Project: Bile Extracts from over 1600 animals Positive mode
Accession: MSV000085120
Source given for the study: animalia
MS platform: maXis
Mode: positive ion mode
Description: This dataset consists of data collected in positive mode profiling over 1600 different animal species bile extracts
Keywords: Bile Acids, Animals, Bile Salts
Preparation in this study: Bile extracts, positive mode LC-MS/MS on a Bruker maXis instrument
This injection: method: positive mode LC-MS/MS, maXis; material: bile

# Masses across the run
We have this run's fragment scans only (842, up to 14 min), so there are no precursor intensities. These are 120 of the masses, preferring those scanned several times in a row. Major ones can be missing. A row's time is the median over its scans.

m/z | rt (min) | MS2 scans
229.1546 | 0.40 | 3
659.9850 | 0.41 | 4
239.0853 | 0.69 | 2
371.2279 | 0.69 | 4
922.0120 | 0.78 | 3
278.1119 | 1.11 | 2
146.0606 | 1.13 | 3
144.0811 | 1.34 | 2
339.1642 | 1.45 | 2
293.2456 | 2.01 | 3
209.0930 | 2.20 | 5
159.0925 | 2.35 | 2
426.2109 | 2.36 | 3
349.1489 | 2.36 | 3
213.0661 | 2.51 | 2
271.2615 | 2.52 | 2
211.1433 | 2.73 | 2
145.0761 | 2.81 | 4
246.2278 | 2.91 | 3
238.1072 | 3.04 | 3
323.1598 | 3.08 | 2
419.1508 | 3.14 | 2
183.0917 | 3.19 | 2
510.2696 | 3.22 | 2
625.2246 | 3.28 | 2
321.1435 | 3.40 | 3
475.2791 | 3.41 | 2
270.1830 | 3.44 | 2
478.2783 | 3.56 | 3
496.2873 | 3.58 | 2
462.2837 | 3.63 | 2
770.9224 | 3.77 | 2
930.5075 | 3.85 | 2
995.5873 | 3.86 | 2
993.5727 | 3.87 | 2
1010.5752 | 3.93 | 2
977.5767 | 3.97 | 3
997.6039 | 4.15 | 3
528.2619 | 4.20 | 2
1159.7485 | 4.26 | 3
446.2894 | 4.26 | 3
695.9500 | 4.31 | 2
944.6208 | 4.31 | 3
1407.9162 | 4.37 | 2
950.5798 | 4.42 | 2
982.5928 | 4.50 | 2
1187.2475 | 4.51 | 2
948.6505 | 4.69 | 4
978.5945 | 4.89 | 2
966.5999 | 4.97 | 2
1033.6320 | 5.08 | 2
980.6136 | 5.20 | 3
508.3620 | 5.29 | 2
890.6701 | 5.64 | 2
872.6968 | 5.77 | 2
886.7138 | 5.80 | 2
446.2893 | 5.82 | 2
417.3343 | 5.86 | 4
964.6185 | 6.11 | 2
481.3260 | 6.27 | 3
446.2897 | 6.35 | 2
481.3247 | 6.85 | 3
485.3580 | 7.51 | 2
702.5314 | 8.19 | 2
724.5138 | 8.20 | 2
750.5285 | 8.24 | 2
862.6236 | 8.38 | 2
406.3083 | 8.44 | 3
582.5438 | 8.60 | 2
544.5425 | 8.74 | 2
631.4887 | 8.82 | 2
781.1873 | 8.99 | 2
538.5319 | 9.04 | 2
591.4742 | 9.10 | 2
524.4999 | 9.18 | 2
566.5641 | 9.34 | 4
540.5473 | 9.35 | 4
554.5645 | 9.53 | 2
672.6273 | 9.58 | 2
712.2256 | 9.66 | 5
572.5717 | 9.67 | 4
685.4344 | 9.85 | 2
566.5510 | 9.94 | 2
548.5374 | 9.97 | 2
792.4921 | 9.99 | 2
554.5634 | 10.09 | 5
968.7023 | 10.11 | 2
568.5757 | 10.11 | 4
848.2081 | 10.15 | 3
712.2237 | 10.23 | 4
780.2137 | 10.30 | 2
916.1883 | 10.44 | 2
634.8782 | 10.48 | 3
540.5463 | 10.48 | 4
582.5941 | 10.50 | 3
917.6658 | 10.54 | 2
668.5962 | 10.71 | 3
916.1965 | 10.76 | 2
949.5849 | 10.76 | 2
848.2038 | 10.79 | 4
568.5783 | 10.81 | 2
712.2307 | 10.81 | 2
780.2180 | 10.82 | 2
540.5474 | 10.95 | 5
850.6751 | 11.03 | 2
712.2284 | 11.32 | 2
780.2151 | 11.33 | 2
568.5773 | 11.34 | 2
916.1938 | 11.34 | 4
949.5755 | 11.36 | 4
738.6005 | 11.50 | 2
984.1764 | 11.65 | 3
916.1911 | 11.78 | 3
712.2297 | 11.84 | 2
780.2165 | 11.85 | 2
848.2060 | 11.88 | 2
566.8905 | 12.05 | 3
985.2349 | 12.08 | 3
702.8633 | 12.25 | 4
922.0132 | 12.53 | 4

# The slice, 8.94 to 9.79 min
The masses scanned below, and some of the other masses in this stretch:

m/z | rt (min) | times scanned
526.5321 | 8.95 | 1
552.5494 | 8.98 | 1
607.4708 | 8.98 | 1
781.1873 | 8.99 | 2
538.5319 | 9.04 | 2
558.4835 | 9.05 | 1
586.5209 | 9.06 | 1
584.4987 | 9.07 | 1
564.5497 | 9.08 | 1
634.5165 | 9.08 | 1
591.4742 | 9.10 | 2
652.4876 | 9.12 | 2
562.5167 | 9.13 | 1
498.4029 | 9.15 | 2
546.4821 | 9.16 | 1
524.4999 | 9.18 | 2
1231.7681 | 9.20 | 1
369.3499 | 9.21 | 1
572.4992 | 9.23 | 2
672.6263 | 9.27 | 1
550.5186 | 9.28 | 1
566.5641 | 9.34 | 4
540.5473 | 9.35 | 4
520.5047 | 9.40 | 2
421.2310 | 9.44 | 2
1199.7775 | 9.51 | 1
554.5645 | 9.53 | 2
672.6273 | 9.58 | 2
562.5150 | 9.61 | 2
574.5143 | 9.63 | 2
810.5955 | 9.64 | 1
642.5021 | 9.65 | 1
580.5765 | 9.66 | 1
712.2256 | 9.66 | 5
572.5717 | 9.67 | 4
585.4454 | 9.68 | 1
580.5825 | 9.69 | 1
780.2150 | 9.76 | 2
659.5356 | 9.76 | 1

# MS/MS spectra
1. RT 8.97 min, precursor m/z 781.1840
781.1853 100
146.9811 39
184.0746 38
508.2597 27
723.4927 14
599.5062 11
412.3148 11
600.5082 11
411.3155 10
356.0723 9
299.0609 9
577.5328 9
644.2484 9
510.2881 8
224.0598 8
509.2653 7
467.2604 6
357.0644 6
Likely siloxane background ion. This scan alone may not settle the call. (p = 0.93)

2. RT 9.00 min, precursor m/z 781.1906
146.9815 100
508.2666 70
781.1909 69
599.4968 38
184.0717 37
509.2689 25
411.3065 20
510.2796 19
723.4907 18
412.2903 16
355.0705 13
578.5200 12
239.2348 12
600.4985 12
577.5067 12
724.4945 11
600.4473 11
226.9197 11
Likely siloxane background ion. This scan alone may not settle the call. (p = 0.93)

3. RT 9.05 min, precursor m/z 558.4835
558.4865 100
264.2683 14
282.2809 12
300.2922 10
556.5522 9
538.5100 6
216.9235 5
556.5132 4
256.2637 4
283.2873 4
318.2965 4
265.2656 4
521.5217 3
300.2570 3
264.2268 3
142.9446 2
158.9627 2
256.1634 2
Best ion formula, uncertain: C36H64NO3+. This scan alone may not settle the call.

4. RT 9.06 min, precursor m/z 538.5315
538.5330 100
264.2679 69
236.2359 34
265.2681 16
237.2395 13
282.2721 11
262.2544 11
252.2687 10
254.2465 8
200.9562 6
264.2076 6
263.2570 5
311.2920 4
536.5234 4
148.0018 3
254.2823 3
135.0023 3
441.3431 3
Candidate ion formulas, none certain: C38H68N+, score 0.45. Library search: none.

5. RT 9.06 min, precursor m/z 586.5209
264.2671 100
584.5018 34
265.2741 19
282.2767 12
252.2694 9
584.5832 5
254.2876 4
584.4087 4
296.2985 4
Likely formula C38H67NO3 ([M+H]+, ion C38H68NO3+). (p = 0.93). Likely class: Sphingolipids.
Annotated peaks:
- 252.2694 = C17H34N+
- 264.2671 = C18H34N+
- 282.2767 = C18H36NO+

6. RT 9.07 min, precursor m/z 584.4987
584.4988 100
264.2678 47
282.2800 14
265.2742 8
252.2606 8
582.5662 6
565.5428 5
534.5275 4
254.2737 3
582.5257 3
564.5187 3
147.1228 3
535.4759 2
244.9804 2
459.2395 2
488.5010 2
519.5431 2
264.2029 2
A weak lead: Cer 36:3;O2, C36H67NO3, [M+Na]+. Another ion of the same compound would help confirm this. (p = 0.53).
Annotated peaks:
- 282.2800 = C18H36NO+
- 584.4988 = C36H67NNaO3+ (precursor)

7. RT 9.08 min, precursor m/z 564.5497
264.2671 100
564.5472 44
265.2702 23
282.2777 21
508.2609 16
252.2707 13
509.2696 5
Candidate ion formulas, none certain: C40H70N+, score 0.34. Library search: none.

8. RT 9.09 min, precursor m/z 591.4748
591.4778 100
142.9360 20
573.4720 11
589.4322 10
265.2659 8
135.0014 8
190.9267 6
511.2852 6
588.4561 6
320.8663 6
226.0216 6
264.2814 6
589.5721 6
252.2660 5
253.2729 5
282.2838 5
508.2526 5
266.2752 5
The ion is C38H64NaO3+. Another ion of the same compound would help confirm this.

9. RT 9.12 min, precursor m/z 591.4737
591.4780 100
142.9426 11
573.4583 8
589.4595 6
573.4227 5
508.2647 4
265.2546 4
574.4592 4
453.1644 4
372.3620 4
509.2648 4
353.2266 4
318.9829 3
The ion is C38H64NaO3+. Another ion of the same compound would help confirm this.

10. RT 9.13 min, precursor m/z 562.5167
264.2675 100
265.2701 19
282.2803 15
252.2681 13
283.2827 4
Appears at about the same time as scan 6, and the two masses fit one molecule, C36H67NO3, as [M+Na]+ there and [M+H]+ here. Fragments are those of a ceramide. Mass fits Cer 18:1;O2/18:2, C36H67NO3, as [M+H]+. Double-bond positions are not determined.
Annotated peaks:
- 252.2681 = C17H34N+
- 264.2675 = C18H34N+
- 282.2803 = C18H36NO+

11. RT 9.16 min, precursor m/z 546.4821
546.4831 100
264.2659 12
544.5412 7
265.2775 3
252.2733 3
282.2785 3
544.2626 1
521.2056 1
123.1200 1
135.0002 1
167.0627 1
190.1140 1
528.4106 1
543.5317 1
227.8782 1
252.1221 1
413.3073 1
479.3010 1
Lipid Cer 33:1;O2 (C33H65NO3, [M+Na]+); chains and positions are not fixed. Another ion of the same compound would help confirm this. (p = 0.92).
Annotated peaks:
- 282.2785 = C18H36NO+
- 546.4831 = C33H65NNaO3+ (precursor)

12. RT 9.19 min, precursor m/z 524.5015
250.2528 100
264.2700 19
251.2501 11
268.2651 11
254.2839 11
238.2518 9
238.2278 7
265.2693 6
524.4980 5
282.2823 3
Comes out with scan 11, and together they fit one molecule, C33H65NO3, as [M+Na]+ there and [M+H]+ here. The ion is then C33H66NO3+.
Annotated peaks:
- 238.2518 = C16H32N+
- 250.2528 = C17H32N+
- 254.2839 = C17H36N+
- 264.2700 = C18H34N+
- 268.2651 = C17H34NO+
- 524.4980 = C33H66NO3+ (precursor)

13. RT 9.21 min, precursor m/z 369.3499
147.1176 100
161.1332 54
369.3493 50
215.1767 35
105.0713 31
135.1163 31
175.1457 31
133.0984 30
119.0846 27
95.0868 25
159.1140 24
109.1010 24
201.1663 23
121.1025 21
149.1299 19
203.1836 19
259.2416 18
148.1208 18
Likely formula C27H48O2 ([M+H-2H2O]+, ion C27H45+). (p = 0.82). Likely class: Steroids and steroid derivatives.
Chance of each structure for C27H48O2 [M+H-2H2O]+:
- 5-beta-cholestan-3-beta,6-beta-diol, CC(C)CCCC(C)C1CCC2C3CC(O)C4CC(O)CCC4(C)C3CCC12C 0.13
- CC(C)CCCC(C)C1CCC2C3CCC4CC(O)CC(O)C4(C)C3CCC12C 0.06
- 5beta-cholestane-3alpha,7alpha-diol, CC(C)CCCC(C)C1CCC2C3C(O)CC4CC(O)CCC4(C)C3CCC12C 0.05
- 5alpha-Hydroxycholesterol, CC(C)CCCC(C)C1CCC2C3CCC4(O)CC(O)CCC4(C)C3CCC12C 0.05
- not listed 0.71
Annotated peaks:
- 95.0868 = C7H11+
- 105.0713 = C8H9+
- 109.1010 = C8H13+
- 119.0846 = C9H11+
- 121.1025 = C9H13+
- 135.1163 = C10H15+
- 147.1176 = C11H15+
- 161.1332 = C12H17+
- 259.2416 = C19H31+
- 369.3493 = C27H45+ (precursor)

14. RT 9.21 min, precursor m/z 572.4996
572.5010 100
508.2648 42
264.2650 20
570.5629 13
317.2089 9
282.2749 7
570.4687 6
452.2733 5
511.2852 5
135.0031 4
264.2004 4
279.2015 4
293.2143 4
Best ion formula, uncertain: C37H66NO3+. This scan alone may not settle the call.

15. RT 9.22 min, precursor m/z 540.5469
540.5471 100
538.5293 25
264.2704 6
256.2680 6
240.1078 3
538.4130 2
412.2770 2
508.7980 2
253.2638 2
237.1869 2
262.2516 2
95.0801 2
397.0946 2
Likely inorganic or metal-containing ion. This scan alone may not settle the call. (p = 0.62)

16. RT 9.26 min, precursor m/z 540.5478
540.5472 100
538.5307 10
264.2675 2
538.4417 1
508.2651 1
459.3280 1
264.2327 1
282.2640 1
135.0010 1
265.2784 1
Likely inorganic or metal-containing ion. This scan alone may not settle the call. (p = 0.72)

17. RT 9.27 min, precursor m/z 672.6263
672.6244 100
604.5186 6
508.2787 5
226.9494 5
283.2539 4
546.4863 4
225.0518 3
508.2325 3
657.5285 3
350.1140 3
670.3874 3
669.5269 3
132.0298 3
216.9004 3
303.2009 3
The ion is C42H83NNaO3+. Another ion of the same compound would help confirm this.

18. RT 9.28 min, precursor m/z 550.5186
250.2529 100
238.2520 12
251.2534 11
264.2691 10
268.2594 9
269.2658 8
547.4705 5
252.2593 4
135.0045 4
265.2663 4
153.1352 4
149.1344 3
Likely formula C35H67NO3 ([M+H]+, ion C35H68NO3+). (p = 0.93). Likely class: Sphingolipids.
Annotated peaks:
- 238.2520 = C16H32N+
- 250.2529 = C17H32N+
- 264.2691 = C18H34N+

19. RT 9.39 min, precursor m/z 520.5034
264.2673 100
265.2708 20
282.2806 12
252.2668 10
Likely the lipid Cer 34:1;O2 (C34H67NO3, [M+H-H2O]+). (p = 0.76).
Annotated peaks:
- 252.2668 = C17H34N+
- 264.2673 = C18H34N+
- 282.2806 = C18H36NO+

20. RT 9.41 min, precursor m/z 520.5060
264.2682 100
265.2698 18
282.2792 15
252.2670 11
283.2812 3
[M+H-H2O]+ of Cer 18:1;O2/16:0, C34H67NO3 (rule-based lipid annotation). Double-bond positions are not determined.
Annotated peaks:
- 252.2670 = C17H34N+
- 264.2682 = C18H34N+
- 282.2792 = C18H36NO+

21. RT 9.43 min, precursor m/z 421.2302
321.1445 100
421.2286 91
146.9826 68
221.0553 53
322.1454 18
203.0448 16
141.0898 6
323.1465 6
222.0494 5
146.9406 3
Likely formula C18H39O7P ([M+Na]+, ion C18H39NaO7P+). (p = 0.98). Likely class: Organic phosphoric acids and derivatives.
Chance of each structure for C18H39O7P [M+Na]+:
- Tri(butoxyethyl)phosphate, CCCCOCCOP(=O)(OCCOCCCC)OCCOCCCC 0.17
- not listed 0.83
Annotated peaks:
- 321.1445 = C12H27NaO6P+
- 421.2286 = C18H39NaO7P+ (precursor)

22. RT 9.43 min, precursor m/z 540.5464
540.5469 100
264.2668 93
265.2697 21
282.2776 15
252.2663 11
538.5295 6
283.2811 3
Candidate ion formulas, none certain: C38H70N+, score 0.42. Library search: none.

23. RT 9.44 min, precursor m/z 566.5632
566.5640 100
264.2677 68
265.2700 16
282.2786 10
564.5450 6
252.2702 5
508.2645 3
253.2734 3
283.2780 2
Candidate ion formulas, none certain: C40H72N+, score 0.74. Under C40H72N+: assigned product ions: 264.2677 C18H34N+, 252.2702 C17H34N+. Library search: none.

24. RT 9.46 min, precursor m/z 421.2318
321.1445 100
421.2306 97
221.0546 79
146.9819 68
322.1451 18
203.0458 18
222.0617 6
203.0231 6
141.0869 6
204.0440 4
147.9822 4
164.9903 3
Likely formula C18H39O7P ([M+Na]+, ion C18H39NaO7P+). (p = 0.98). Likely class: Organic phosphoric acids and derivatives.
Chance of each structure for C18H39O7P [M+Na]+:
- Tri(butoxyethyl)phosphate, CCCCOCCOP(=O)(OCCOCCCC)OCCOCCCC 0.17
- not listed 0.83
Annotated peaks:
- 141.0869 = C6H14NaO2+
- 146.9819 = C2H5NaO4P+
- 221.0546 = C6H15NaO5P+
- 321.1445 = C12H27NaO6P+
- 421.2306 = C18H39NaO7P+ (precursor)

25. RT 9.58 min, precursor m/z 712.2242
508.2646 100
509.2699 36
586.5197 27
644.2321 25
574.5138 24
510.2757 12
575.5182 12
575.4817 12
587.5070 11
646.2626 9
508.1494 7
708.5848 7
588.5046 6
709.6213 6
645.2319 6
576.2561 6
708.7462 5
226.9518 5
Candidate ion formulas, none certain: C35H38NO15+, score 0.11. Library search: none.

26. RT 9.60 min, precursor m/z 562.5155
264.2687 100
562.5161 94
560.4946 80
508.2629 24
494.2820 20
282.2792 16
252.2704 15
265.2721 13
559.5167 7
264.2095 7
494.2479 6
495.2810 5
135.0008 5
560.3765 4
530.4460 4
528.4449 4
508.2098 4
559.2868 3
ceramide; Cer 18:1;O2/18:2; C36H67NO3; [M+H]+. Double-bond positions are not determined.
Annotated peaks:
- 252.2704 = C17H34N+
- 264.2687 = C18H34N+
- 282.2792 = C18H36NO+
- 562.5161 = C36H68NO3+ (precursor)

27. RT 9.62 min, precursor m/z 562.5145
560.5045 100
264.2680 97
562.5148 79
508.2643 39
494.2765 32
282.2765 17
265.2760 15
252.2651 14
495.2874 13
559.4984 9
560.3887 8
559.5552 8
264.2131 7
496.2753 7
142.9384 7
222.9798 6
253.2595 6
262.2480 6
Best ion formula, uncertain: C36H68NO3+.

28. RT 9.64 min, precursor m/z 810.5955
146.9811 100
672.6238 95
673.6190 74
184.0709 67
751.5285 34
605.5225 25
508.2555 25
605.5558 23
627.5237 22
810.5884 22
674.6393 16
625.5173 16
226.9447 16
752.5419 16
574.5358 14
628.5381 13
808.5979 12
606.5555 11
Best ion formula, uncertain: C46H85NO8P+. (p = 0.77). Likely class: Glycerophospholipids.
Annotated peaks:
- 605.5225 = C35H74O5P+
- 751.5285 = C43H76O8P+ (C3H9N lost)

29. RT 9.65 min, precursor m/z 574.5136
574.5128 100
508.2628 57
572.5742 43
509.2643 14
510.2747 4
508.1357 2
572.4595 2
The ion is C35H69NNaO3+. Another ion of the same compound would help confirm this.

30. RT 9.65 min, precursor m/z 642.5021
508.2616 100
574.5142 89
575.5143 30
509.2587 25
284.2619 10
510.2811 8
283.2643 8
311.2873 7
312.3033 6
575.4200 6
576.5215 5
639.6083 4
Likely inorganic or metal-containing ion. This scan alone may not settle the call. (p = 0.76)

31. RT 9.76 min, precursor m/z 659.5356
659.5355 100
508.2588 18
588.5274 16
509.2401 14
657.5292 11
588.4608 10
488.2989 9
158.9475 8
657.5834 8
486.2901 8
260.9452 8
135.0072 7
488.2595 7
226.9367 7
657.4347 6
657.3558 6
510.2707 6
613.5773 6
Likely inorganic or metal-containing ion. This scan alone may not settle the call. (p = 0.77)

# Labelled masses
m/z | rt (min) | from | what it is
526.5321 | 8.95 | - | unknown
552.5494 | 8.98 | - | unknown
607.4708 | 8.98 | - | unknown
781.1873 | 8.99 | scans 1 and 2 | probably a siloxane background ion
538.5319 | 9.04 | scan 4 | unknown
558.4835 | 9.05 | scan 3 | tentatively C36H64NO3+
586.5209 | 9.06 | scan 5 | probably C38H67NO3 [M+H]+
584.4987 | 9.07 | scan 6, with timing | probably [M+Na]+ of the molecule that gives 562.5167 (Cer 18:1;O2/18:2)
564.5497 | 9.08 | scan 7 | unknown
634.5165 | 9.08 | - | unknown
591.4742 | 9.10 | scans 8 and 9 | probably C38H64NaO3+
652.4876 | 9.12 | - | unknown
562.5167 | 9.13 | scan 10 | Cer 18:1;O2/18:2, C36H67NO3 [M+H]+
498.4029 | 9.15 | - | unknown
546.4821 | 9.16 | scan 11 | likely Cer 33:1;O2, C33H65NO3 [M+Na]+
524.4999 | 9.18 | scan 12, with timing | probably [M+H]+ of the molecule that gives 546.4821 (likely Cer 33:1;O2)
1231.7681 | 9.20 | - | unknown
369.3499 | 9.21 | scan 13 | probably C27H48O2 [M+H-2H2O]+
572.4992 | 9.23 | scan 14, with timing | tentatively C37H66NO3+, though it may just be [M+Na]+ of the molecule that gives 550.5186 (C35H67NO3)
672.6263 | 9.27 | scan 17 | probably C42H83NNaO3+
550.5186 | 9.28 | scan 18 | probably C35H67NO3 [M+H]+
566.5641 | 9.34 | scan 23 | unknown
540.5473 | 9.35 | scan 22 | unknown
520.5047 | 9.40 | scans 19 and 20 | likely Cer 34:1;O2, C34H67NO3 [M+H-H2O]+
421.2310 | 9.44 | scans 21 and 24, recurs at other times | probably C18H39O7P [M+Na]+ (perhaps background, or a peak's tail)
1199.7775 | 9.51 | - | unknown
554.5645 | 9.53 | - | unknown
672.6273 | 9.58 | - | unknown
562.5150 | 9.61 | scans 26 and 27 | Cer 18:1;O2/18:2, C36H67NO3 [M+H]+
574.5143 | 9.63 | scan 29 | probably C35H69NNaO3+
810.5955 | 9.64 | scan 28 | tentatively C46H85NO8P+
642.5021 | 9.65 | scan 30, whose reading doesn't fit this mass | unknown
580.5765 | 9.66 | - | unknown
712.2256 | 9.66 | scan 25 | unknown
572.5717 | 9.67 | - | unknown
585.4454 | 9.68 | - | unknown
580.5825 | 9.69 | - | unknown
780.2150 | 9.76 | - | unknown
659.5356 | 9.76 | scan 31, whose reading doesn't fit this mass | unknown

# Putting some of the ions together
- At 9.13 min, 2 masses probably come from one molecule, Cer 18:1;O2/18:2 (C36H67NO3): 562.5167 [M+H]+ and 584.4987 [M+Na]+.
- At 9.16 min, 2 masses probably come from one molecule, likely Cer 33:1;O2 (C33H65NO3): 546.4821 [M+Na]+ and 524.4999 [M+H]+.